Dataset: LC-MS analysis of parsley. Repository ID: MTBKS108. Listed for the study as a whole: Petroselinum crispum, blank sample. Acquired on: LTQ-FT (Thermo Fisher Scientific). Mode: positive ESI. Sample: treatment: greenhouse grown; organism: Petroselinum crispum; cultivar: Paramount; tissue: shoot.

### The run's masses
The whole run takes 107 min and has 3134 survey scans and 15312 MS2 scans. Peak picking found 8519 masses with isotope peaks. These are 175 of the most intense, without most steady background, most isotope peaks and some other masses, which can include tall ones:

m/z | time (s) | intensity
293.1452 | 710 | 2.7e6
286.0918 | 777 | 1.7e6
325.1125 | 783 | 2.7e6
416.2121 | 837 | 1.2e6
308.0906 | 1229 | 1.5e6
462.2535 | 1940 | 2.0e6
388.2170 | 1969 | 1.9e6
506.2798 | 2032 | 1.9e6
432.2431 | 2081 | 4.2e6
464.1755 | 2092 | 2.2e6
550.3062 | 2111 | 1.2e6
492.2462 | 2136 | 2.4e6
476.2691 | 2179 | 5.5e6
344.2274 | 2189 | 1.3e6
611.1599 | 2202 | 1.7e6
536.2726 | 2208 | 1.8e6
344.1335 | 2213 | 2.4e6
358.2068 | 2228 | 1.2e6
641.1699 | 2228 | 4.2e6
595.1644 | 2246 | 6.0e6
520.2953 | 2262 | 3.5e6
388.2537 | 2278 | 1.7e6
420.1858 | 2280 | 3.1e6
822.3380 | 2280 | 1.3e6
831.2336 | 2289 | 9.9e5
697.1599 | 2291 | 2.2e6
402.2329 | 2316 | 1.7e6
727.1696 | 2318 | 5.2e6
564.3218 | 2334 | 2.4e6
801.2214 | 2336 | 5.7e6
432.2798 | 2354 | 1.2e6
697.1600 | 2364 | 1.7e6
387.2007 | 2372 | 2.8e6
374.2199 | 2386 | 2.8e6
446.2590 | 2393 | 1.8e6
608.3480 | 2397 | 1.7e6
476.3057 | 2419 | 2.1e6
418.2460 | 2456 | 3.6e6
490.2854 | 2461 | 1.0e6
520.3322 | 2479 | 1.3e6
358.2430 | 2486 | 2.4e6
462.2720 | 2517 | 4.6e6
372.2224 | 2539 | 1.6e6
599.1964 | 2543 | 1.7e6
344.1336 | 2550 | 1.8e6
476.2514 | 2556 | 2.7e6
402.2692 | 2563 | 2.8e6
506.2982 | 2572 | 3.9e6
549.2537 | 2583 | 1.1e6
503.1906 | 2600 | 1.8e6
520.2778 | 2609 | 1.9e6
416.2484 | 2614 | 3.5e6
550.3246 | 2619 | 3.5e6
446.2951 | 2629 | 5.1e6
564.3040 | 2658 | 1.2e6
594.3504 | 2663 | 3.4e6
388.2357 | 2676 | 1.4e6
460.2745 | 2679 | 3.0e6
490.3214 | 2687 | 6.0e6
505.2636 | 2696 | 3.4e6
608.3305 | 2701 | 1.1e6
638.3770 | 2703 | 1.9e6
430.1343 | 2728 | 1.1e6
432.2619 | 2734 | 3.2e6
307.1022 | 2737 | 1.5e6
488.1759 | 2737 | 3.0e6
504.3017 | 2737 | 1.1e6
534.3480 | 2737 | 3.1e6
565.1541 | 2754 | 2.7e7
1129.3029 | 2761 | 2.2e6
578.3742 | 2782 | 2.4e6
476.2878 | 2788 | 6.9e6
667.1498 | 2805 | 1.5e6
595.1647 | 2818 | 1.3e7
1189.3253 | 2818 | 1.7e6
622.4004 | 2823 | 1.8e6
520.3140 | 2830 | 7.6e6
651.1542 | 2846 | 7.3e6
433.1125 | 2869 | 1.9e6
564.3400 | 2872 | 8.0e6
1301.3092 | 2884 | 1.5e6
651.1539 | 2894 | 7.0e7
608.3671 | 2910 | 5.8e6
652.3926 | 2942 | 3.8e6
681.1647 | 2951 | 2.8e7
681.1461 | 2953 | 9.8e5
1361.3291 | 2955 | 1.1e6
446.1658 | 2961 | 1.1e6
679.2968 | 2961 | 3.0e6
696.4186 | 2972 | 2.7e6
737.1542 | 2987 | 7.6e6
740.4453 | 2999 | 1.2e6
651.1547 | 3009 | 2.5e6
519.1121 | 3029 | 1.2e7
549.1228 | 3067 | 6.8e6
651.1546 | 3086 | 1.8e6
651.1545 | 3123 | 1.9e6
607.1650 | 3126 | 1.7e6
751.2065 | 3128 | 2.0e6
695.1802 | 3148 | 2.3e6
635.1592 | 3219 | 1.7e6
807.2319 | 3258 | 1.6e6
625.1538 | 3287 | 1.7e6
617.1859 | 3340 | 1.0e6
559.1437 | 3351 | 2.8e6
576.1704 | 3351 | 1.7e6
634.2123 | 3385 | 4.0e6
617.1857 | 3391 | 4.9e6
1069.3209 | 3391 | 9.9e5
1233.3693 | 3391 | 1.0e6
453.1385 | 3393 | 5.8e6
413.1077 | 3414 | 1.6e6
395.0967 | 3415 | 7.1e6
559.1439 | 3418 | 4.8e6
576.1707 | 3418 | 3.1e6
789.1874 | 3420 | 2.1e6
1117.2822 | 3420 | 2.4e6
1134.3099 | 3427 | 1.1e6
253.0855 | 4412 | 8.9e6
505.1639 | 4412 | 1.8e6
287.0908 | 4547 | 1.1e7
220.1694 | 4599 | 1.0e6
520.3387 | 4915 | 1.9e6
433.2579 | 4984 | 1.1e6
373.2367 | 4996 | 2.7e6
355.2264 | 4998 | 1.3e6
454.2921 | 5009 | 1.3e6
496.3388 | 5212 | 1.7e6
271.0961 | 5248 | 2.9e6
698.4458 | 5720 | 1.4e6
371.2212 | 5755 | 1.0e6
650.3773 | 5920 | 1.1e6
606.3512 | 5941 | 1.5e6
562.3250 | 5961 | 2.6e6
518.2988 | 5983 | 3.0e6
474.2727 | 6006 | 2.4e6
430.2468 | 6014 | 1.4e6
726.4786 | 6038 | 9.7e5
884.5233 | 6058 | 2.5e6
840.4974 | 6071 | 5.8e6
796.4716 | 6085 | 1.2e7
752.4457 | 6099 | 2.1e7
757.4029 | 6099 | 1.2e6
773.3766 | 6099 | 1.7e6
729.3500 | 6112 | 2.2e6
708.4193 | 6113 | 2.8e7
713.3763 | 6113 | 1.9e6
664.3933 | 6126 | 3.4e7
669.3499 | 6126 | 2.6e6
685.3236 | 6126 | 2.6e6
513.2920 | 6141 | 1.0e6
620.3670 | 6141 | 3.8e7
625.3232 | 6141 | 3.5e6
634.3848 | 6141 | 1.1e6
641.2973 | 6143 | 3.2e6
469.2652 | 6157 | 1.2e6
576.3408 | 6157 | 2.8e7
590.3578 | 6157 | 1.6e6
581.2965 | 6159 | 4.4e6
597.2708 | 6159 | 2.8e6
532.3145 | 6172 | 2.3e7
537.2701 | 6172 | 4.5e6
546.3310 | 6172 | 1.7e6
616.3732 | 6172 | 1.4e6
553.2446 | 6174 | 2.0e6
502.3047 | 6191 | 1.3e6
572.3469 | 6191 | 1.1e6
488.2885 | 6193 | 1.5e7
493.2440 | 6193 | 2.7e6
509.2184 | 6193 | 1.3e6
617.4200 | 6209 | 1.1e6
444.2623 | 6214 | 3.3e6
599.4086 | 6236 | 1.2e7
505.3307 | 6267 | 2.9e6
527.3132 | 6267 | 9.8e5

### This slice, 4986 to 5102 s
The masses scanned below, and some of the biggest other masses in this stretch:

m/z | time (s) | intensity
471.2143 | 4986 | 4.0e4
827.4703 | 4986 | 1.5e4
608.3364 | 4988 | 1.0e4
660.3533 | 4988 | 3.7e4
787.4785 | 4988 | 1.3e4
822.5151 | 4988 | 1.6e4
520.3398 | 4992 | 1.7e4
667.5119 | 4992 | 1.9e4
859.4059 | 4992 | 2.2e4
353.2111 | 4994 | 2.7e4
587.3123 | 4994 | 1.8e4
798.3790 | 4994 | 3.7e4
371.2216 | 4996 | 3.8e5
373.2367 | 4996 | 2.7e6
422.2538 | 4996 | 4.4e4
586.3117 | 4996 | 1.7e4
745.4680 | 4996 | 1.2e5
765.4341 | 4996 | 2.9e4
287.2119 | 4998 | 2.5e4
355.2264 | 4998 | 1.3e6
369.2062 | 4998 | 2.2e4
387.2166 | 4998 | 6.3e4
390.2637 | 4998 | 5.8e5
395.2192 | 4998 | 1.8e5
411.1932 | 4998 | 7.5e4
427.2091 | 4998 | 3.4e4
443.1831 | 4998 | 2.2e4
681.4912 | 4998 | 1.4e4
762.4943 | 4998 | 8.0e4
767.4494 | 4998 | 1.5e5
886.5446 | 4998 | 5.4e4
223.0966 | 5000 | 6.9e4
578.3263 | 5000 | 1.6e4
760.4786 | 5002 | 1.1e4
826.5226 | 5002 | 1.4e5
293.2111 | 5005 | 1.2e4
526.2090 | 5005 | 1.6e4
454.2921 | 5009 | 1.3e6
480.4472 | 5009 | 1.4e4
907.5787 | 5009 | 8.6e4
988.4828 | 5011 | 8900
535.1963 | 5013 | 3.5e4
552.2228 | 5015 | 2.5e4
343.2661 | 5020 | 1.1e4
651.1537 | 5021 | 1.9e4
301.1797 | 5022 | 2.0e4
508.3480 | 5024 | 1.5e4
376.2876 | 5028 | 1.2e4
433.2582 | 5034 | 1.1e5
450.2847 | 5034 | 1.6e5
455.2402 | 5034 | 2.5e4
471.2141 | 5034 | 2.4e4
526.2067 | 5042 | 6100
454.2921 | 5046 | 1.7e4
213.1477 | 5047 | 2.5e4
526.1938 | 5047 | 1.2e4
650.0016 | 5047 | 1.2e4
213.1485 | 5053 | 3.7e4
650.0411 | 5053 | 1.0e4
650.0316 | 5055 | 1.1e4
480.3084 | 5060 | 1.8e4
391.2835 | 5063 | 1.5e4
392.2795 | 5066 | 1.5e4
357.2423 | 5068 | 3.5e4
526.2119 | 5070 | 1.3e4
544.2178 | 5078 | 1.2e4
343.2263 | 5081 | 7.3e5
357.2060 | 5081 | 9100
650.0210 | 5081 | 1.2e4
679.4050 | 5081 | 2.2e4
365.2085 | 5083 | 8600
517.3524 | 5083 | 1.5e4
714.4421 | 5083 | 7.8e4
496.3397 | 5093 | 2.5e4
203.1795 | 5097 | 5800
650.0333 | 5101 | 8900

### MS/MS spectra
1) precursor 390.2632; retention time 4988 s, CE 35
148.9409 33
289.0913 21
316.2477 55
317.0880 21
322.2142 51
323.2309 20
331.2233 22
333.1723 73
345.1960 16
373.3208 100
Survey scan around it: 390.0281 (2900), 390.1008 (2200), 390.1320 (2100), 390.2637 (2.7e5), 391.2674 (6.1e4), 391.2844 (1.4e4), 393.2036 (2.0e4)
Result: Ion formula probably C23H36NO4+. Some main peaks are unassigned, so the spectrum may be mixed.

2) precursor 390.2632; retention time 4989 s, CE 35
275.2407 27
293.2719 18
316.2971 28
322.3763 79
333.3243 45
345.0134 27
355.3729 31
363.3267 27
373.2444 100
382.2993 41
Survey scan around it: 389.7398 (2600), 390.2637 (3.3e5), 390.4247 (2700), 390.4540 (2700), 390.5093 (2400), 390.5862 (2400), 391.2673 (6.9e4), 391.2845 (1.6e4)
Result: Ion formula probably C23H36NO4+. Some main peaks are unassigned, so the spectrum may be mixed.

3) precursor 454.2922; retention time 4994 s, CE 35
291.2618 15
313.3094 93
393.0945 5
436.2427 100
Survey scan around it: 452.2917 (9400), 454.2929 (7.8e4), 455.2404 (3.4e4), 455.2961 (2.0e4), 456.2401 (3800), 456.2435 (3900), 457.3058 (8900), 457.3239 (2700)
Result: Ion formula probably C21H45NO7P+.

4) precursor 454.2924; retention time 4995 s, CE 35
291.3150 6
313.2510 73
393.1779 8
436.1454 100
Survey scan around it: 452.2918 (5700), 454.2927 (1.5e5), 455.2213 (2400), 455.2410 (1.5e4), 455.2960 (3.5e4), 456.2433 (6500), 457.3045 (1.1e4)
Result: Ion formula probably C21H45NO7P+. This scan alone may not settle the call. Some main peaks are unassigned, so the spectrum may be mixed.

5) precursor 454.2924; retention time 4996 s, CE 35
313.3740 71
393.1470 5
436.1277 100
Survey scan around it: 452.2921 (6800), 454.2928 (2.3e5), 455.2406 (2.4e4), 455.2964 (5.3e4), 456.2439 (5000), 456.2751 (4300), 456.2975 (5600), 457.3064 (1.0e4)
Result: Ion formula probably C21H45NO7P+. Some main peaks are unassigned, so the spectrum may be mixed.

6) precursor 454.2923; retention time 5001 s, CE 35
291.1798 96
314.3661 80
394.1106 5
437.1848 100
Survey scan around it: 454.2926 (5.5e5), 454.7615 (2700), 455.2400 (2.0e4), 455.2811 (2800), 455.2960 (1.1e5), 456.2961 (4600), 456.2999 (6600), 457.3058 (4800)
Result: Ion formula probably C21H45NO7P+. This scan alone may not settle the call. Some main peaks are unassigned, so the spectrum may be mixed.

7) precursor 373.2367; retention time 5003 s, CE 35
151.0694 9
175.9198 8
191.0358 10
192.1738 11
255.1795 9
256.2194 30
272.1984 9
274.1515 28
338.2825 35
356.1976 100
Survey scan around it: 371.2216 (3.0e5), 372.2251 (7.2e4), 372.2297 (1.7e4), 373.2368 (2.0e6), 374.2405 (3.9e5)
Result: This mass peaks at the same time as that of scan 1, and together they fit one molecule, C23H32O4, as [M+NH4]+ there and [M+H]+ here. The ion is then C23H33O4+.

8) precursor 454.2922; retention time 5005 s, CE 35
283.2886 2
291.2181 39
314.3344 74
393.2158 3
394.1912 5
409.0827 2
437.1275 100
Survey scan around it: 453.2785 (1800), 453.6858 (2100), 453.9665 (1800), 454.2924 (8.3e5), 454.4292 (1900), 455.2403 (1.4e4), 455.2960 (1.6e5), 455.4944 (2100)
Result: Ion formula probably C21H45NO7P+. Some main peaks are unassigned, so the spectrum may be mixed.

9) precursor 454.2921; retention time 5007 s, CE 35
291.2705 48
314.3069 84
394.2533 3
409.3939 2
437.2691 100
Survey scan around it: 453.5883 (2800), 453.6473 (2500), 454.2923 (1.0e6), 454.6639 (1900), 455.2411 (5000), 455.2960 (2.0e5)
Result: Ion formula probably C21H45NO7P+. This scan alone may not settle the call.

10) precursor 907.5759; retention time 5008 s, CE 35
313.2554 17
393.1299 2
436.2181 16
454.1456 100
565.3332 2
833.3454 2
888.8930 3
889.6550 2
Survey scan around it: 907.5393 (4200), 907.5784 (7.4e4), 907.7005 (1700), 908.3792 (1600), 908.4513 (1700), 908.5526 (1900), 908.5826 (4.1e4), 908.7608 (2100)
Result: A weak lead: LPE 16:0, C21H44NO7P, [2M+H]+. Another ion of the same compound would help confirm this.

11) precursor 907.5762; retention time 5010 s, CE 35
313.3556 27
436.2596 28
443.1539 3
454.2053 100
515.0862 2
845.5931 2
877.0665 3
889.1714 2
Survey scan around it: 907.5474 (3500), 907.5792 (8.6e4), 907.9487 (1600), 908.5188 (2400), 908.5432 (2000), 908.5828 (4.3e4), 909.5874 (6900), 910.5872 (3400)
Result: Ion formula probably C42H89N2O14P2+. Another ion of the same compound would help confirm this.

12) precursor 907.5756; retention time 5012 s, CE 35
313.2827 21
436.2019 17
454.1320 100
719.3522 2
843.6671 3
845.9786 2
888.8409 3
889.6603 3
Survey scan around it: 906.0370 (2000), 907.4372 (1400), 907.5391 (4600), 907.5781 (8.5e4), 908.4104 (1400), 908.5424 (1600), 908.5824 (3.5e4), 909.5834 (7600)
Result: Ion formula probably C42H89N2O14P2+. Another ion of the same compound would help confirm this.

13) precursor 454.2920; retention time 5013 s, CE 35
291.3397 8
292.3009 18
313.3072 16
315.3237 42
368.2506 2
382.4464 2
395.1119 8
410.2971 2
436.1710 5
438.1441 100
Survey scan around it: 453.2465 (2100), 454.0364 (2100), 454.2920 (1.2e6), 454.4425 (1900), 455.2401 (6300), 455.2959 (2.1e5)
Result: Ion formula probably C21H45NO7P+. This scan alone may not settle the call. Some main peaks are unassigned, so the spectrum may be mixed.

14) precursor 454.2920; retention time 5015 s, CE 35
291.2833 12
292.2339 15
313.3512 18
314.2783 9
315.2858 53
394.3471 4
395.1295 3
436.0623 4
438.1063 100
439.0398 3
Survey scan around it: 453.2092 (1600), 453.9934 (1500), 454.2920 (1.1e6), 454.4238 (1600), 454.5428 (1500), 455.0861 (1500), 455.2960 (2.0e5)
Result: Ion formula probably C21H45NO7P+. This scan alone may not settle the call. Some main peaks are unassigned, so the spectrum may be mixed.

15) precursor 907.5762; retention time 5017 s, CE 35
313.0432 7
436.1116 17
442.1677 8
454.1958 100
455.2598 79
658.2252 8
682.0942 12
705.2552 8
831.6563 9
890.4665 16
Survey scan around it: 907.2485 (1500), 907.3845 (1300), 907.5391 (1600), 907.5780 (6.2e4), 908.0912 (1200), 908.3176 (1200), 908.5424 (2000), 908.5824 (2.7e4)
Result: Ion formula probably C42H89N2O14P2+. Another ion of the same compound would help confirm this.
Peak assignments:
- 313.0432 C8H14N2O9P+
- 454.1958 C15H38NO10P2+

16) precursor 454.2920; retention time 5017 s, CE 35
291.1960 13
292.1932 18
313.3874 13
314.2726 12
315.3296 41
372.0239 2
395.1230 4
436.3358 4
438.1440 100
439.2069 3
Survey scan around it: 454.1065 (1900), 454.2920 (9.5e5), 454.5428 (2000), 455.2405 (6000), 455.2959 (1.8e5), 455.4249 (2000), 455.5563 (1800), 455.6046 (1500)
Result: Ion formula probably C21H45NO7P+. This scan alone may not settle the call. Some main peaks are unassigned, so the spectrum may be mixed.

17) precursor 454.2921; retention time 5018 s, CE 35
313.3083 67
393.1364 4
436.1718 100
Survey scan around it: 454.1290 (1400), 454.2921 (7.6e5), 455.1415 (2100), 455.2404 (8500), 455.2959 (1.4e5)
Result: Ion formula probably C21H45NO7P+. This scan alone may not settle the call. Some main peaks are unassigned, so the spectrum may be mixed.

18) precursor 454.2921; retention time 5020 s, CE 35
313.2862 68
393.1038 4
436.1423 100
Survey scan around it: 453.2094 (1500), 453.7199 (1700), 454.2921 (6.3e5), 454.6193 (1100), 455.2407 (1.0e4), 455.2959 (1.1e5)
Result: Ion formula probably C21H45NO7P+. This scan alone may not settle the call. Some main peaks are unassigned, so the spectrum may be mixed.

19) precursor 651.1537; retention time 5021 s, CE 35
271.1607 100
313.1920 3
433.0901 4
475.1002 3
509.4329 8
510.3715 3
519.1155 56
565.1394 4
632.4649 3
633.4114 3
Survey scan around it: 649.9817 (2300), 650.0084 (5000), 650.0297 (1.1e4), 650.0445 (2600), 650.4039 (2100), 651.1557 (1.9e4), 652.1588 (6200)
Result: Formula candidates: C23H32N4O16P+ 0.09. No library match.

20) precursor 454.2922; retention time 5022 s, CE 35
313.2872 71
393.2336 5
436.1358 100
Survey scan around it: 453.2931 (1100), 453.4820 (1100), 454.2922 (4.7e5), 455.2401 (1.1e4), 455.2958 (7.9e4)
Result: Ion formula probably C21H45NO7P+. This scan alone may not settle the call. Some main peaks are unassigned, so the spectrum may be mixed.

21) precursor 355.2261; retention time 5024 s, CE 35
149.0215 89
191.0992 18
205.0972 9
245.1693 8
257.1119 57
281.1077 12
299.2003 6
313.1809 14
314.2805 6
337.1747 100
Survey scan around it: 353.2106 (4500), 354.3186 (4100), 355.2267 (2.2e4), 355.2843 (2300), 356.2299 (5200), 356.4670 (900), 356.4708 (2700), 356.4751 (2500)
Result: Ion formula probably C23H31O3+. Another ion of the same compound would help confirm this. Some main peaks are unassigned, so the spectrum may be mixed.

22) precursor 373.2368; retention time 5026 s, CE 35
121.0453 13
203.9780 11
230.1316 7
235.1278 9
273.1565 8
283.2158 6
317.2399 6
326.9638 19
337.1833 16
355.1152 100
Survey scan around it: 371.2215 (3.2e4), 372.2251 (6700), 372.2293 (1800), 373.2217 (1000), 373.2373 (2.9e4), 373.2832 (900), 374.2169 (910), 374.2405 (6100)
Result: This mass peaks at the same time as that of scan 1, and the two masses fit one molecule, C23H32O4, as [M+NH4]+ there and [M+H]+ here. The ion is then C23H33O4+.

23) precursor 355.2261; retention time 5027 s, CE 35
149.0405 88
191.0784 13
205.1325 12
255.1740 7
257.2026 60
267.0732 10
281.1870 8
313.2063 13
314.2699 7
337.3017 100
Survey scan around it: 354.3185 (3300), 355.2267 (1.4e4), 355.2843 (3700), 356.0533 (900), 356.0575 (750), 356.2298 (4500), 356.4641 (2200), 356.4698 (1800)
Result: Ion formula probably C23H31O3+. Another ion of the same compound would help confirm this. Some main peaks are unassigned, so the spectrum may be mixed.

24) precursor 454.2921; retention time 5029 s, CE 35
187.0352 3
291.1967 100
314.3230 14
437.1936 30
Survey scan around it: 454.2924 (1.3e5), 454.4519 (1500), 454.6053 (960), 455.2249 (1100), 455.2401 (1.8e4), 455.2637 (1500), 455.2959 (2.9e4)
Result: Ion formula probably C21H45NO7P+. Likely class: Glycerophospholipids. This scan alone may not settle the call.
Peak assignments:
- 291.1967 C18H27O3+

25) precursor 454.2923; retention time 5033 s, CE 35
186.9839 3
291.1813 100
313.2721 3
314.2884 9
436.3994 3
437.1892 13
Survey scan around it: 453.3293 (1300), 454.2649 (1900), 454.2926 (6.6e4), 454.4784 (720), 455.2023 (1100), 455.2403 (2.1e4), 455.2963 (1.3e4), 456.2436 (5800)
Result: Ion formula probably C21H45NO7P+.

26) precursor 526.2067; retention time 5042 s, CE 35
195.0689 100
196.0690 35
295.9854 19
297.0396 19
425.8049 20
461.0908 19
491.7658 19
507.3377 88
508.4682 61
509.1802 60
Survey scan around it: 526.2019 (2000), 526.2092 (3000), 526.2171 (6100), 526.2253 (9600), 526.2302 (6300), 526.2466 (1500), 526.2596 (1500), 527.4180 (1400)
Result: Ion formula probably C28H32NO9+. Some main peaks are unassigned, so the spectrum may be mixed. The spectrum may be mixed.

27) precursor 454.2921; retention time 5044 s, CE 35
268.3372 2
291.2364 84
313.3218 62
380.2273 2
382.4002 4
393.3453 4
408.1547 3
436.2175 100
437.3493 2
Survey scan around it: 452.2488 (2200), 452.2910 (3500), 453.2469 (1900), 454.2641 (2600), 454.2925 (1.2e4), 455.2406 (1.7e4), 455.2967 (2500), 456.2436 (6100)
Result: Ion formula probably C21H45NO7P+. This scan alone may not settle the call. Some main peaks are unassigned, so the spectrum may be mixed.

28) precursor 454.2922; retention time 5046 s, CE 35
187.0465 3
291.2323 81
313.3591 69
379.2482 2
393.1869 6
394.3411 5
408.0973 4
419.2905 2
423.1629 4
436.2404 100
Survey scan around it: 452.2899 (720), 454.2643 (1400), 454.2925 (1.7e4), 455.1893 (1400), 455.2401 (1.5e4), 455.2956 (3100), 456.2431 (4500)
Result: Ion formula probably C21H45NO7P+. Some main peaks are unassigned, so the spectrum may be mixed.

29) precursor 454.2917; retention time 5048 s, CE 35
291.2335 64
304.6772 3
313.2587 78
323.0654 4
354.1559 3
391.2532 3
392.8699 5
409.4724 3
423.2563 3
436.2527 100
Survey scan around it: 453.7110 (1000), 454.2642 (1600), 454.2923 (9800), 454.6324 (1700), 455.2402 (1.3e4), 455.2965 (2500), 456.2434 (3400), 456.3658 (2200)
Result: Ion formula probably C21H45NO7P+. This scan alone may not settle the call.

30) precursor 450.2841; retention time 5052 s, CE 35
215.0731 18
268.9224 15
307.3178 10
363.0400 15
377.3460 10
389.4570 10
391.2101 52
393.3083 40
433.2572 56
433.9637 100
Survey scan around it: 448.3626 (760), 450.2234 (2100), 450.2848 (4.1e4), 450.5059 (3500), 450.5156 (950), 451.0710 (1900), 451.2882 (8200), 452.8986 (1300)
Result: Mass differences fit NH3 to 433.2572, C3H9N to 391.2101. No confident formula. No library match.

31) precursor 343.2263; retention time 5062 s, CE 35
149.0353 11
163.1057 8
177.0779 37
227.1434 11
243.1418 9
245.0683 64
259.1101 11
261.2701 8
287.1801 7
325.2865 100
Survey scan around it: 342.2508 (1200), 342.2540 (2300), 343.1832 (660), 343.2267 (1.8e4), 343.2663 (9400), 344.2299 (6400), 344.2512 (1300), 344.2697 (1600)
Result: Ion formula probably C22H31O3+. This scan alone may not settle the call. Some main peaks are unassigned, so the spectrum may be mixed.

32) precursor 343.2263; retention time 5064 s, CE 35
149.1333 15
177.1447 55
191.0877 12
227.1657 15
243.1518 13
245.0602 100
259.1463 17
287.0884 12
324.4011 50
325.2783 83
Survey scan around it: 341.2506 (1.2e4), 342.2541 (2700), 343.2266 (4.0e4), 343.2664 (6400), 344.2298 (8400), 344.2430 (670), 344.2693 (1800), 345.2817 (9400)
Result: Ion formula probably C22H31O3+. Some main peaks are unassigned, so the spectrum may be mixed.

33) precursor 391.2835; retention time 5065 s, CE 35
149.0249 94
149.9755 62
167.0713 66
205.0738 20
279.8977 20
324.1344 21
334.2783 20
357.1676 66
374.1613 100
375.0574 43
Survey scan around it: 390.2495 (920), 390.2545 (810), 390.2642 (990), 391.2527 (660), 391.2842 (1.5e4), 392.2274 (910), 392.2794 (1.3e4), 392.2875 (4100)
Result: Ion formula probably C24H39O4+. Some main peaks are unassigned, so the spectrum may be mixed.

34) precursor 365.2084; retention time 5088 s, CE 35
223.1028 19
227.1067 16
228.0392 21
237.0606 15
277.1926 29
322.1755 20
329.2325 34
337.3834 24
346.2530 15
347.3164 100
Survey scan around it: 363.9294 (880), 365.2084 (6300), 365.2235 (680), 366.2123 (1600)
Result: Ion formula probably C22H30NaO3+. Another ion of the same compound would help confirm this. Some main peaks are unassigned, so the spectrum may be mixed.

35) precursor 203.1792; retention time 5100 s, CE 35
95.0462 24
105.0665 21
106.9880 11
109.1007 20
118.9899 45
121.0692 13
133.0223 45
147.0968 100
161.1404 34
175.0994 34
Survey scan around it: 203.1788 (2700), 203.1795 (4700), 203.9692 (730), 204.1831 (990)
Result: No confident formula. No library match.

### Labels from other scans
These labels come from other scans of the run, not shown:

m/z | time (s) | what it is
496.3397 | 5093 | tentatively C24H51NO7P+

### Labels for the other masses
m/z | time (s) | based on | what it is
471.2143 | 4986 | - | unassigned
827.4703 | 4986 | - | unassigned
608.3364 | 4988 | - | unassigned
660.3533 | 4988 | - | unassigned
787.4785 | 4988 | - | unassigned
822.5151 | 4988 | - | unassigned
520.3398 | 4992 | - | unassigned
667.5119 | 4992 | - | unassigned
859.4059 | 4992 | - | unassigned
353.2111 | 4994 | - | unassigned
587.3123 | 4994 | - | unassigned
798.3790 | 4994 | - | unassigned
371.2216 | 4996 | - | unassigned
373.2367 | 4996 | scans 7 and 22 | tentatively C23H33O4+, which with 395.2192, 390.2637, 411.1932, 745.4680, 767.4494 and 762.4943 fits [M+H]+ of C23H32O4
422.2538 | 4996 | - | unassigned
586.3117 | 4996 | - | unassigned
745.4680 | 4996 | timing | probably [2M+H]+ of the molecule that gives 373.2367 (tentatively C23H32O4)
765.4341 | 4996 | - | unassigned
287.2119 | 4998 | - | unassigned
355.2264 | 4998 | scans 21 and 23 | tentatively C23H31O3+ (the spectrum may be mixed)
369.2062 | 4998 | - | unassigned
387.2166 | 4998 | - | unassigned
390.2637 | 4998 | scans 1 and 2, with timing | probably [M+NH4]+ of the molecule that gives 373.2367 (tentatively C23H32O4)
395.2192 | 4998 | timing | probably [M+Na]+ of the molecule that gives 373.2367 (tentatively C23H32O4)
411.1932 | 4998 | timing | probably [M+K]+ of the molecule that gives 373.2367 (tentatively C23H32O4)
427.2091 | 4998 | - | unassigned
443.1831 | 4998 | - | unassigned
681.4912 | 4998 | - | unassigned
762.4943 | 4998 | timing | probably [2M+NH4]+ of the molecule that gives 373.2367 (tentatively C23H32O4)
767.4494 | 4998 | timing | probably [2M+Na]+ of the molecule that gives 373.2367 (tentatively C23H32O4)
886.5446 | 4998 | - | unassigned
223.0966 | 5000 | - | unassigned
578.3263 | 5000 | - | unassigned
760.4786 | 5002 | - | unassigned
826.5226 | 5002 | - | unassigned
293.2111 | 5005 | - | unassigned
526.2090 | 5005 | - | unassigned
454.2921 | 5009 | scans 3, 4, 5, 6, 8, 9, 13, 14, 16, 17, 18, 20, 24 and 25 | tentatively C21H45NO7P+
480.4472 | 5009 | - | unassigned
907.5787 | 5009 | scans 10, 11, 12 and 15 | tentatively LPE 16:0, C21H44NO7P [2M+H]+
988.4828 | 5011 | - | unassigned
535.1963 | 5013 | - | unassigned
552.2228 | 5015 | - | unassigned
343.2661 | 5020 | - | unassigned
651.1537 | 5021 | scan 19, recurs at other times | unassigned (perhaps background, or a peak's tail)
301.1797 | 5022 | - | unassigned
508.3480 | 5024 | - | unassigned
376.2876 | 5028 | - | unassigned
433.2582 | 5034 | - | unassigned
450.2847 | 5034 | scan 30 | unassigned
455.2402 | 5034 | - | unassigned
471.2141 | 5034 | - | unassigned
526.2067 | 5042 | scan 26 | tentatively C28H32NO9+ (the spectrum may be mixed)
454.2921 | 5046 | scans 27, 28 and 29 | tentatively C21H45NO7P+ (the spectrum may be mixed)
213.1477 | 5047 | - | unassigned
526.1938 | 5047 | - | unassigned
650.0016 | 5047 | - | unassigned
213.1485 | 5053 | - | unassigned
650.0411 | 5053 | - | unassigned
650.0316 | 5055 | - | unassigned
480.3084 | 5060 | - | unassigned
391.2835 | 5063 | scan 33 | tentatively C24H39O4+ (the spectrum may be mixed)
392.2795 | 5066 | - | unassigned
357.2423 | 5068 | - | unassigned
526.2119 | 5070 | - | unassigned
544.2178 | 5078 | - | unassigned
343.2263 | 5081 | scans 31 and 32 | tentatively C22H31O3+ (the spectrum may be mixed)
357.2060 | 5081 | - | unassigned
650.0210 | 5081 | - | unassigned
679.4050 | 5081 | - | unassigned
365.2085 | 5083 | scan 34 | tentatively C22H30NaO3+ (the spectrum may be mixed)
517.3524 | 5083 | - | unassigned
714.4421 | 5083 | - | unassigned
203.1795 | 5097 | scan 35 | unassigned
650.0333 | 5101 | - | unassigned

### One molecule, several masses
- At 4996 s, 7 masses probably come from one molecule, C23H32O4: 373.2367 [M+H]+, 395.2192 [M+Na]+, 390.2637 [M+NH4]+, 411.1932 [M+K]+, 745.4680 [2M+H]+, 767.4494 [2M+Na]+ and 762.4943 [2M+NH4]+.